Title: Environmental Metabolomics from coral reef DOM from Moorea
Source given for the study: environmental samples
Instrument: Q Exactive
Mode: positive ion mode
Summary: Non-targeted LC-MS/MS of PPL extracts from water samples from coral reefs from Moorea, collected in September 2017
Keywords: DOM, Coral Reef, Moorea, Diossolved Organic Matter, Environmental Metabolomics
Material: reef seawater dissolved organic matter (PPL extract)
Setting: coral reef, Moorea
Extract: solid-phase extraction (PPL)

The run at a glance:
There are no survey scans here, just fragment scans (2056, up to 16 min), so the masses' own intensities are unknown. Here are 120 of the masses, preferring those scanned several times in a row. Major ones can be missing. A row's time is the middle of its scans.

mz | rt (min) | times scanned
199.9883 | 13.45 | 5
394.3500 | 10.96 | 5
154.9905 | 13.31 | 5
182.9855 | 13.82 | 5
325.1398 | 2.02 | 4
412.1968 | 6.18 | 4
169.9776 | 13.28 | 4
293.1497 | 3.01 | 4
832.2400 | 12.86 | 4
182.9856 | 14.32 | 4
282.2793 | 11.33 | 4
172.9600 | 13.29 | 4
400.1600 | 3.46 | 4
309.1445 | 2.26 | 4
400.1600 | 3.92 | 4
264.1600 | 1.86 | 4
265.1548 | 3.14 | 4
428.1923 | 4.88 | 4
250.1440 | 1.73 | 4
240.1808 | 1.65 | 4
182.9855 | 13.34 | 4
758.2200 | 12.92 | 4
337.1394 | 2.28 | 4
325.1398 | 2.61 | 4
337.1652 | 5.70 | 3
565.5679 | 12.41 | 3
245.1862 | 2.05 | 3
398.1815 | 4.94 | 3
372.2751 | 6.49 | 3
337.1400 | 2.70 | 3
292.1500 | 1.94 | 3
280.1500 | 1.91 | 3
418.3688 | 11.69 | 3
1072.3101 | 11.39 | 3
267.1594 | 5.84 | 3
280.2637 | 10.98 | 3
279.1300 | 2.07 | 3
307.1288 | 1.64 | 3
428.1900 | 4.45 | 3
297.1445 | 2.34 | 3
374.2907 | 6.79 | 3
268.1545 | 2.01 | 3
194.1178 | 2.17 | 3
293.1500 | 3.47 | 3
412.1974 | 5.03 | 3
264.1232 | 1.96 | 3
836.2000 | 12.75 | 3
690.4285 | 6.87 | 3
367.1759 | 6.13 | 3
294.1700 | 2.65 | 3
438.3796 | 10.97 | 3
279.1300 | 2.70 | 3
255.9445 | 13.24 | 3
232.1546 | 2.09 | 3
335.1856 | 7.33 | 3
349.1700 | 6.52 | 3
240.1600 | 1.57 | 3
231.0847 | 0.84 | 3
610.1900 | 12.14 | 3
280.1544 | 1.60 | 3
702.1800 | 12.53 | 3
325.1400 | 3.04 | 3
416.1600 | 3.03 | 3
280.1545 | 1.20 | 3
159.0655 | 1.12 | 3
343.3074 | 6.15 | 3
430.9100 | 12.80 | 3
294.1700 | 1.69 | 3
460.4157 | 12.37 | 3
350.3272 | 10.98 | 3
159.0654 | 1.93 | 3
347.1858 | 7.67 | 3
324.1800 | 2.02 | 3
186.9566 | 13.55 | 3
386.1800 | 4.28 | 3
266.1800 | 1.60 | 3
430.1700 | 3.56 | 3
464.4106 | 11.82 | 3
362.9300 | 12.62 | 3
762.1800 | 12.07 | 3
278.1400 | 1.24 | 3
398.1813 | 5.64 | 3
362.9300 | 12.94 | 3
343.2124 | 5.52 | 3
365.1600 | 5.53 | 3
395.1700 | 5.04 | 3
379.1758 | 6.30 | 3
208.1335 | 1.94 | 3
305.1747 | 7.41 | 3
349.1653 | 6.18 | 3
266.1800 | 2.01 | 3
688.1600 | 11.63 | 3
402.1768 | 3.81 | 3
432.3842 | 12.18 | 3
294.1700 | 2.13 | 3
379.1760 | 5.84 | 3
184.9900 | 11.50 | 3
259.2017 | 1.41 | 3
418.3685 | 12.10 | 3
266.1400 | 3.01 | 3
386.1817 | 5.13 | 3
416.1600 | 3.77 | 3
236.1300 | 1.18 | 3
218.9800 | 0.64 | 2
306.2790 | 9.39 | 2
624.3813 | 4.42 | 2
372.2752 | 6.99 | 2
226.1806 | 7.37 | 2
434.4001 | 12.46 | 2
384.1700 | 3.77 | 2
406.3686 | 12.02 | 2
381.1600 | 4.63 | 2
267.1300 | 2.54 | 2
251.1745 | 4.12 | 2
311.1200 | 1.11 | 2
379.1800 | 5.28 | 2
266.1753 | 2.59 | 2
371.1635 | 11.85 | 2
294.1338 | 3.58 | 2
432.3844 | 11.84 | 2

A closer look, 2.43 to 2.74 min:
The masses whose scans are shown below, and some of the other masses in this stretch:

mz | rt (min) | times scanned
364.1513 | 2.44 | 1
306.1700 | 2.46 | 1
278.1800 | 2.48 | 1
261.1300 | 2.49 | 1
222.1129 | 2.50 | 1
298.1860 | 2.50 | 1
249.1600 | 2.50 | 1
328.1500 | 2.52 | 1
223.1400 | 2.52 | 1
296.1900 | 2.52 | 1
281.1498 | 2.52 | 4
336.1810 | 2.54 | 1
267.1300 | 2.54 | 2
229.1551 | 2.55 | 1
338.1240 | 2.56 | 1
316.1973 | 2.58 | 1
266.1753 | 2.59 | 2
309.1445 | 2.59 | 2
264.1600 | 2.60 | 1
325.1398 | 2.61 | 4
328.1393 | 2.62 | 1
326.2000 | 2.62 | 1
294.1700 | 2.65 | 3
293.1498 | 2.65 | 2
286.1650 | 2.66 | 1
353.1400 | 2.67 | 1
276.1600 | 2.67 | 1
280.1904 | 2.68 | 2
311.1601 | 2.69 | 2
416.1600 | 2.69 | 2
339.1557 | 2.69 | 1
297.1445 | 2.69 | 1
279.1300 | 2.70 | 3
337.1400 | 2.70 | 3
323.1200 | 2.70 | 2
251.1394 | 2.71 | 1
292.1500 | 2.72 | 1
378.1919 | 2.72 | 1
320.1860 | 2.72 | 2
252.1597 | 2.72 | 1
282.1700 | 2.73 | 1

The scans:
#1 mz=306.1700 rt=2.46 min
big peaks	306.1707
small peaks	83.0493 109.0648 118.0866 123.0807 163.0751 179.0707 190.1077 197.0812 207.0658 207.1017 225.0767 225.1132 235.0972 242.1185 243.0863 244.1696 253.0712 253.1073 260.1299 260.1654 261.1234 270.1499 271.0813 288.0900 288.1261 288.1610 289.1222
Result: Ion formula probably C17H24NO4+.

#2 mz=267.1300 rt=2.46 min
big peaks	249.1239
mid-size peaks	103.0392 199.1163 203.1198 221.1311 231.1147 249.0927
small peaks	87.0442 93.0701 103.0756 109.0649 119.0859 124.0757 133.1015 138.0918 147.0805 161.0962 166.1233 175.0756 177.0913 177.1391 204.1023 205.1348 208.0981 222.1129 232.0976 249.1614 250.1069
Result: Likely calcium adduct ion: CaC10H27O3S+.

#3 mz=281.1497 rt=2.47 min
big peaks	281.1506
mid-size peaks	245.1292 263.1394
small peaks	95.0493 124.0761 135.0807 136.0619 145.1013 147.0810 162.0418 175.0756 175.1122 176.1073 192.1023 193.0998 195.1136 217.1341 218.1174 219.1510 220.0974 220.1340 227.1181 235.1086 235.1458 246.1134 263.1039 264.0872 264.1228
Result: The ion is C14H21N2O4+.
Peaks:
  95.0493 = C6H7O+
  124.0761 = C7H10NO+
  135.0807 = C9H11O+
  145.1013 = C11H13+
  147.0810 = C10H11O+
  162.0418 = C8H6N2O2+•
  175.0756 = C11H11O2+
  175.1122 = C12H15O+
  176.1073 = C11H14NO+
  192.1023 = C11H14NO2+ (loss of C3H7NO2)
  195.1136 = C10H15N2O2+ (loss of C4H6O2)
  217.1341 = C13H17N2O+ (loss of CH2O2 + H2O)
  218.1174 = C13H16NO2+ (loss of CH5NO2)
  220.0974 = C12H14NO3+ (loss of C2H7NO)
  220.1340 = C13H18NO2+ (loss of CH3NO2)
  227.1181 = C14H15N2O+ (loss of 3 H2O)
  235.1086 = C12H15N2O3+ (loss of C2H6O)
  245.1292 = C14H17N2O2+ (loss of 2 H2O)
  246.1134 = C14H16NO3+ (loss of H2O + NH3)
  263.1394 = C14H19N2O3+ (loss of H2O)
  264.1228 = C14H18NO4+ (loss of NH3)
  281.1506 = precursor

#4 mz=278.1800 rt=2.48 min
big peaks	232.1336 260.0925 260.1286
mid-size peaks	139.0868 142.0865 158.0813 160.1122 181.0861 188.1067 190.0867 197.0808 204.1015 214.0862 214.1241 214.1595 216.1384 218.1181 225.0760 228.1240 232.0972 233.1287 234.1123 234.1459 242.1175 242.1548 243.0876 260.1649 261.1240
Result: Formula: undetermined. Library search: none.

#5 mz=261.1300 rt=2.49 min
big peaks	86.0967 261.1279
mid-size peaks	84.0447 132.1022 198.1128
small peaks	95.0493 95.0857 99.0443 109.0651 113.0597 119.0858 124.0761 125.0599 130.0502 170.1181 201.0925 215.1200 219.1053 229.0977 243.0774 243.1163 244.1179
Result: Small ions: 119.0858 C9H11+, 95.0857 C7H11+, 95.0493 C6H7O+. Formula: undetermined. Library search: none.

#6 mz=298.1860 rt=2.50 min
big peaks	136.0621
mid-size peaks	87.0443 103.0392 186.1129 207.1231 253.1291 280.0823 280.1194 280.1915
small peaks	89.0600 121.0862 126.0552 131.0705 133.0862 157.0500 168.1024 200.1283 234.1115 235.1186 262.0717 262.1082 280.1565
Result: The ion is C12H28NO7+. A better scan would help confirm this.

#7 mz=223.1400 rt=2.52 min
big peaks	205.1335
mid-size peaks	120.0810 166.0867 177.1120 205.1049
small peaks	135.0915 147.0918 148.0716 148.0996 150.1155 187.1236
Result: Formula: undetermined. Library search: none.

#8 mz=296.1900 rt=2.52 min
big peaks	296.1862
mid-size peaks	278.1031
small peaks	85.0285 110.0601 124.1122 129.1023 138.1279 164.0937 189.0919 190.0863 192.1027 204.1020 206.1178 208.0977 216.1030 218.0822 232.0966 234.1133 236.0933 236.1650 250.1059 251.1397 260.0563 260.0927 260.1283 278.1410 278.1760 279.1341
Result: Small ions: 164.0937 C7H10N5+, 138.1279 C9H16N+, 124.1122 C8H14N+, 85.0285 C4H5O2+. Formula: undetermined. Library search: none.

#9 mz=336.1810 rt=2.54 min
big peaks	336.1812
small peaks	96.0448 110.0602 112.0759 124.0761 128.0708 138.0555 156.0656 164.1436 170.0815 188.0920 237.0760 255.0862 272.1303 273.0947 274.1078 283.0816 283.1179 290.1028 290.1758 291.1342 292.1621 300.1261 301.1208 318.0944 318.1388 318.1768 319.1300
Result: Ion C18H26NO5+, likely [M+H]+ of C18H25NO5; structure open.
Peaks:
  96.0448 = C5H6NO+
  110.0602 = C6H8NO+
  112.0759 = C6H10NO+
  124.0761 = C7H10NO+
  128.0708 = C6H10NO2+
  138.0555 = C7H8NO2+
  156.0656 = C7H10NO3+
  164.1436 = C11H18N+
  170.0815 = C8H12NO3+
  188.0920 = C8H14NO4+
  237.0760 = C12H13O5+ (loss of C6H13N)
  274.1078 = C15H16NO4+
  290.1758 = C17H24NO3+ (loss of CH2O2)
  336.1812 = precursor

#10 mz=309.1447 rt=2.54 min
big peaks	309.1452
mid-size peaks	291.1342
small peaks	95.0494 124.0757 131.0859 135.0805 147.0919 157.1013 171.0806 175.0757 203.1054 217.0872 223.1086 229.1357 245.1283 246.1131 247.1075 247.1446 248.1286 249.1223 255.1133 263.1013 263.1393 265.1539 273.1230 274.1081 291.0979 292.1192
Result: The ion is C15H21N2O5+.
Peaks:
  95.0494 = C6H7O+
  124.0757 = C7H10NO+
  131.0859 = C10H11+
  135.0805 = C9H11O+
  147.0919 = C9H11N2+
  157.1013 = C12H13+
  171.0806 = C12H11O+
  175.0757 = C11H11O2+
  223.1086 = C11H15N2O3+ (loss of C4H6O2)
  245.1283 = C14H17N2O2+ (loss of CH2O2 + H2O)
  246.1131 = C14H16NO3+ (loss of CH5NO2)
  247.1075 = C13H15N2O3+ (loss of C2H6O2)
  247.1446 = C14H19N2O2+ (loss of CH2O3)
  248.1286 = C14H18NO3+ (loss of CH3NO2)
  255.1133 = C15H15N2O2+ (loss of 3 H2O)
  263.1393 = C14H19N2O3+ (loss of CH2O2)
  273.1230 = C15H17N2O3+ (loss of 2 H2O)
  274.1081 = C15H16NO4+ (loss of H2O + NH3)
  291.1342 = C15H19N2O4+ (loss of H2O)
  292.1192 = C15H18NO5+ (loss of NH3)
  309.1452 = precursor

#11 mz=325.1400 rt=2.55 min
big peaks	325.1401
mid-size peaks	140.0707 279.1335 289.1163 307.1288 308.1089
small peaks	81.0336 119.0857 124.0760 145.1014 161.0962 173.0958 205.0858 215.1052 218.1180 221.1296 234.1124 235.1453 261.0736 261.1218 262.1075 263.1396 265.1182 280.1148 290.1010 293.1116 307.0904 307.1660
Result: The ion is C15H21N2O6+.
Peaks:
  81.0336 = C5H5O+
  119.0857 = C9H11+
  124.0760 = C7H10NO+
  140.0707 = C7H10NO2+
  145.1014 = C11H13+
  161.0962 = C11H13O+
  173.0958 = C12H13O+
  205.0858 = C12H13O3+
  218.1180 = C13H16NO2+
  221.1296 = C12H17N2O2+
  234.1124 = C13H16NO3+ (loss of C2H5NO3)
  235.1453 = C13H19N2O2+ (loss of C2H2O4)
  262.1075 = C14H16NO4+ (loss of CH5NO2)
  263.1396 = C14H19N2O3+ (loss of CH2O3)
  265.1182 = C13H17N2O4+ (loss of C2H4O2)
  279.1335 = C14H19N2O4+ (loss of CH2O2)
  307.1288 = C15H19N2O5+ (loss of H2O)
  325.1401 = precursor

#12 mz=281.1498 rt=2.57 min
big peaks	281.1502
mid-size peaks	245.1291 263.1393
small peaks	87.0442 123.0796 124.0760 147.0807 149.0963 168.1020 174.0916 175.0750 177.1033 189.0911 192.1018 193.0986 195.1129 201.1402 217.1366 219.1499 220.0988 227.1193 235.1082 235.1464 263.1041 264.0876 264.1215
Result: The ion is C14H21N2O4+.
Peaks:
  87.0442 = C4H7O2+
  124.0760 = C7H10NO+
  147.0807 = C10H11O+
  149.0963 = C10H13O+
  168.1020 = C9H14NO2+
  174.0916 = C11H12NO+
  175.0750 = C11H11O2+
  177.1033 = C10H13N2O+
  189.0911 = C12H13O2+ (loss of C2H8N2O2)
  192.1018 = C11H14NO2+ (loss of C3H7NO2)
  195.1129 = C10H15N2O2+ (loss of C4H6O2)
  219.1499 = C13H19N2O+ (loss of CH2O3)
  235.1082 = C12H15N2O3+ (loss of C2H6O)
  245.1291 = C14H17N2O2+ (loss of 2 H2O)
  263.1393 = C14H19N2O3+ (loss of H2O)
  281.1502 = precursor

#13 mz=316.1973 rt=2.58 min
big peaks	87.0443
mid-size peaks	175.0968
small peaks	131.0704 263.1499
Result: Ion formula probably C12H30NO8+.
Peaks:
  87.0443 = C4H7O2+
  131.0704 = C6H11O3+
  263.1499 = C12H23O6+ (loss of 2 H2O + NH3)

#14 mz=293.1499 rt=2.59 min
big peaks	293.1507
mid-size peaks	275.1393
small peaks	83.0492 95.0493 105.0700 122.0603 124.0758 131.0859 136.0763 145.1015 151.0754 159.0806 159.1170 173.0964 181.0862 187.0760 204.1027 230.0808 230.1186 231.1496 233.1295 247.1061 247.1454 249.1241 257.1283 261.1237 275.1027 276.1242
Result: The ion is C15H21N2O4+.
Peaks:
  83.0492 = C5H7O+
  95.0493 = C6H7O+
  105.0700 = C8H9+
  122.0603 = C7H8NO+
  124.0758 = C7H10NO+
  131.0859 = C10H11+
  136.0763 = C8H10NO+
  145.1015 = C11H13+
  151.0754 = C9H11O2+
  159.0806 = C11H11O+
  159.1170 = C12H15+
  173.0964 = C12H13O+
  181.0862 = C10H13O3+
  187.0760 = C12H11O2+
  204.1027 = C12H14NO2+ (loss of C3H7NO2)
  230.0808 = C13H12NO3+
  230.1186 = C14H16NO2+ (loss of CH5NO2)
  231.1496 = C14H19N2O+ (loss of CH2O3)
  233.1295 = C13H17N2O2+ (loss of C2H4O2)
  247.1454 = C14H19N2O2+ (loss of CH2O2)
  249.1241 = C13H17N2O3+ (loss of C2H4O)
  257.1283 = C15H17N2O2+ (loss of 2 H2O)
  261.1237 = C14H17N2O3+ (loss of CH4O)
  275.1393 = C15H19N2O3+ (loss of H2O)
  276.1242 = C15H18NO4+ (loss of NH3)
  293.1507 = precursor

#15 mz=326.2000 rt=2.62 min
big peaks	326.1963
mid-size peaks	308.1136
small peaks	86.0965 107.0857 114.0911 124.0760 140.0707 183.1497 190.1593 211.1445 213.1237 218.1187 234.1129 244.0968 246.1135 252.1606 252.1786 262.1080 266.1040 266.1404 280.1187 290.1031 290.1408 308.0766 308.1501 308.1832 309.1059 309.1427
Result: Small ions: 124.0760 C7H10NO+, 114.0911 C6H12NO+, 107.0857 C8H11+, 86.0965 C5H12N+. Formula: undetermined. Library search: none.

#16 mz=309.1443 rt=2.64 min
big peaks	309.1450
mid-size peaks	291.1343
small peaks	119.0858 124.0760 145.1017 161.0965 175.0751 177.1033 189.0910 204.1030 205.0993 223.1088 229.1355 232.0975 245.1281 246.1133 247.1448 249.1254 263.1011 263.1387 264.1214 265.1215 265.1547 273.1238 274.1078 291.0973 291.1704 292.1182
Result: The ion is C15H21N2O5+.
Peaks:
  119.0858 = C9H11+
  124.0760 = C7H10NO+
  145.1017 = C11H13+
  161.0965 = C11H13O+
  175.0751 = C11H11O2+
  177.1033 = C10H13N2O+
  189.0910 = C12H13O2+
  204.1030 = C12H14NO2+
  223.1088 = C11H15N2O3+ (loss of C4H6O2)
  232.0975 = C13H14NO3+ (loss of C2H7NO2)
  245.1281 = C14H17N2O2+ (loss of CH2O2 + H2O)
  246.1133 = C14H16NO3+ (loss of CH5NO2)
  247.1448 = C14H19N2O2+ (loss of CH2O3)
  263.1387 = C14H19N2O3+ (loss of CH2O2)
  265.1547 = C14H21N2O3+ (loss of CO2)
  273.1238 = C15H17N2O3+ (loss of 2 H2O)
  274.1078 = C15H16NO4+ (loss of H2O + NH3)
  291.1343 = C15H19N2O4+ (loss of H2O)
  292.1182 = C15H18NO5+ (loss of NH3)
  309.1450 = precursor

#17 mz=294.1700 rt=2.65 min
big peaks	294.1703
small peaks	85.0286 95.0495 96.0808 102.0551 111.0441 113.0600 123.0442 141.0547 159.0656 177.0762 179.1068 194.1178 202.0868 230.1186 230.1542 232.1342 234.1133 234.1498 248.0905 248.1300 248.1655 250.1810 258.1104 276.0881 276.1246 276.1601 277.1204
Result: Ion formula probably C16H24NO4+.
Peaks:
  85.0286 = C4H5O2+
  95.0495 = C6H7O+
  96.0808 = C6H10N+
  102.0551 = C4H8NO2+
  111.0441 = C6H7O2+
  113.0600 = C6H9O2+
  123.0442 = C7H7O2+
  141.0547 = C7H9O3+
  159.0656 = C7H11O4+
  179.1068 = C11H15O2+
  194.1178 = C11H16NO2+
  230.1186 = C14H16NO2+
  230.1542 = C15H20NO+ (loss of CH2O2 + H2O)
  232.1342 = C14H18NO2+ (loss of C2H6O2)
  234.1133 = C13H16NO3+ (loss of C3H8O)
  234.1498 = C14H20NO2+ (loss of C2H4O2)
  248.1655 = C15H22NO2+ (loss of CH2O2)
  250.1810 = C15H24NO2+ (loss of CO2)
  276.1601 = C16H22NO3+ (loss of H2O)
  294.1703 = precursor

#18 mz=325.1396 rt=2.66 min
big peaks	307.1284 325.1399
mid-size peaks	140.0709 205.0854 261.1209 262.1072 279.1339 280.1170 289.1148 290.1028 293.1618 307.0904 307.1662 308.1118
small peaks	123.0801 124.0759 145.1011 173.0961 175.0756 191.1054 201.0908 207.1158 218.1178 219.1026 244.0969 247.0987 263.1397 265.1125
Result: The ion is C15H21N2O6+.
Peaks:
  123.0801 = C8H11O+
  124.0759 = C7H10NO+
  140.0709 = C7H10NO2+
  145.1011 = C11H13+
  173.0961 = C12H13O+
  175.0756 = C11H11O2+
  201.0908 = C13H13O2+
  205.0854 = C12H13O3+
  218.1178 = C13H16NO2+
  219.1026 = C13H15O3+
  244.0969 = C14H14NO3+
  262.1072 = C14H16NO4+ (loss of CH5NO2)
  263.1397 = C14H19N2O3+ (loss of CH2O3)
  279.1339 = C14H19N2O4+ (loss of CH2O2)
  290.1028 = C15H16NO5+ (loss of H2O + NH3)
  307.1284 = C15H19N2O5+ (loss of H2O)
  325.1399 = precursor

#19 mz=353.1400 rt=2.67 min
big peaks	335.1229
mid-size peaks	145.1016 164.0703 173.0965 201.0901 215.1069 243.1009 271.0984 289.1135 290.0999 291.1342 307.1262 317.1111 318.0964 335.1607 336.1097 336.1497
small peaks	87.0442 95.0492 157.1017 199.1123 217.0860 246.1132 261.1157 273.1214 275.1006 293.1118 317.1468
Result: Likely metal adduct ion.

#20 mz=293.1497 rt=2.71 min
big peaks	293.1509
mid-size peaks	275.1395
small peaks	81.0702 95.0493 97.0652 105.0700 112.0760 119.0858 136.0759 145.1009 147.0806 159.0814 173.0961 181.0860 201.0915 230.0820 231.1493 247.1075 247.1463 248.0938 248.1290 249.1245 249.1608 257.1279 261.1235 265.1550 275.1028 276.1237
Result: The ion is C15H21N2O4+. Possibly formed in the source.
Peaks:
  81.0702 = C6H9+
  95.0493 = C6H7O+
  97.0652 = C6H9O+
  105.0700 = C8H9+
  112.0760 = C6H10NO+
  119.0858 = C9H11+
  136.0759 = C8H10NO+
  145.1009 = C11H13+
  147.0806 = C10H11O+
  159.0814 = C11H11O+
  173.0961 = C12H13O+
  181.0860 = C10H13O3+
  201.0915 = C13H13O2+ (loss of C2H8N2O2)
  230.0820 = C13H12NO3+
  231.1493 = C14H19N2O+ (loss of CH2O3)
  247.1075 = C13H15N2O3+ (loss of C2H6O)
  248.1290 = C14H18NO3+ (loss of CH3NO)
  249.1245 = C13H17N2O3+ (loss of C2H4O)
  249.1608 = C14H21N2O2+ (loss of CO2)
  257.1279 = C15H17N2O2+ (loss of 2 H2O)
  261.1235 = C14H17N2O3+ (loss of CH4O)
  265.1550 = C14H21N2O3+ (loss of CO)
  275.1395 = C15H19N2O3+ (loss of H2O)
  276.1237 = C15H18NO4+ (loss of NH3)
  293.1509 = precursor

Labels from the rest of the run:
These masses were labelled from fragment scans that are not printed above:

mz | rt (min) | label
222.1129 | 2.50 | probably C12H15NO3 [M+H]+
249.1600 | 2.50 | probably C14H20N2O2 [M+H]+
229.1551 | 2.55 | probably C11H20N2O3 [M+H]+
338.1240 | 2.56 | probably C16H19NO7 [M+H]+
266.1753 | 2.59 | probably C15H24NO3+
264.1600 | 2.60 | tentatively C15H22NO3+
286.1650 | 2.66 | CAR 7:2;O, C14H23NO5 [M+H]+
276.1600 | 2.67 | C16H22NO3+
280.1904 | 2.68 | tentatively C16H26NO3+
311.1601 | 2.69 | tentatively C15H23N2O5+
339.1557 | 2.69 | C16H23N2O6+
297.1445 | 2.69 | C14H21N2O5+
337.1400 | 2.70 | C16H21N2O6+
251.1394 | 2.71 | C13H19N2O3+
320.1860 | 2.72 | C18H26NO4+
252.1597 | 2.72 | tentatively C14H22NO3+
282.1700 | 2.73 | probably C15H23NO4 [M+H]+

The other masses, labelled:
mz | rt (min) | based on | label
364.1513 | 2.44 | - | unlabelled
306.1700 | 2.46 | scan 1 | tentatively C17H24NO4+
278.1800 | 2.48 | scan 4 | unlabelled
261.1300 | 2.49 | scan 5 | unlabelled
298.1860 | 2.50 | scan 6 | probably C12H28NO7+
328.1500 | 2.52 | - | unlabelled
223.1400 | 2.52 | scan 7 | unlabelled
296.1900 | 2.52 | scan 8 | unlabelled
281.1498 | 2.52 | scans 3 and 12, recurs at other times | C14H21N2O4+ (perhaps background, or a peak's tail)
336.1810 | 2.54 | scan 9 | probably C18H25NO5 [M+H]+
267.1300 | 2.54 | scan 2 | probably a calcium adduct ion
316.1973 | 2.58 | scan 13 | tentatively C12H30NO8+, in a PEG-type series, so probably a contaminant
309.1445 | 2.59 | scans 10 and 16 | C15H21N2O5+
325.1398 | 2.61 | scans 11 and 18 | C15H21N2O6+
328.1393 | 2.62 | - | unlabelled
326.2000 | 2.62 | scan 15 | unlabelled
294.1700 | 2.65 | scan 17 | tentatively C16H24NO4+
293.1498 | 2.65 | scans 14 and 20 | C15H21N2O4+
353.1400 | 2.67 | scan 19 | probably a metal adduct ion
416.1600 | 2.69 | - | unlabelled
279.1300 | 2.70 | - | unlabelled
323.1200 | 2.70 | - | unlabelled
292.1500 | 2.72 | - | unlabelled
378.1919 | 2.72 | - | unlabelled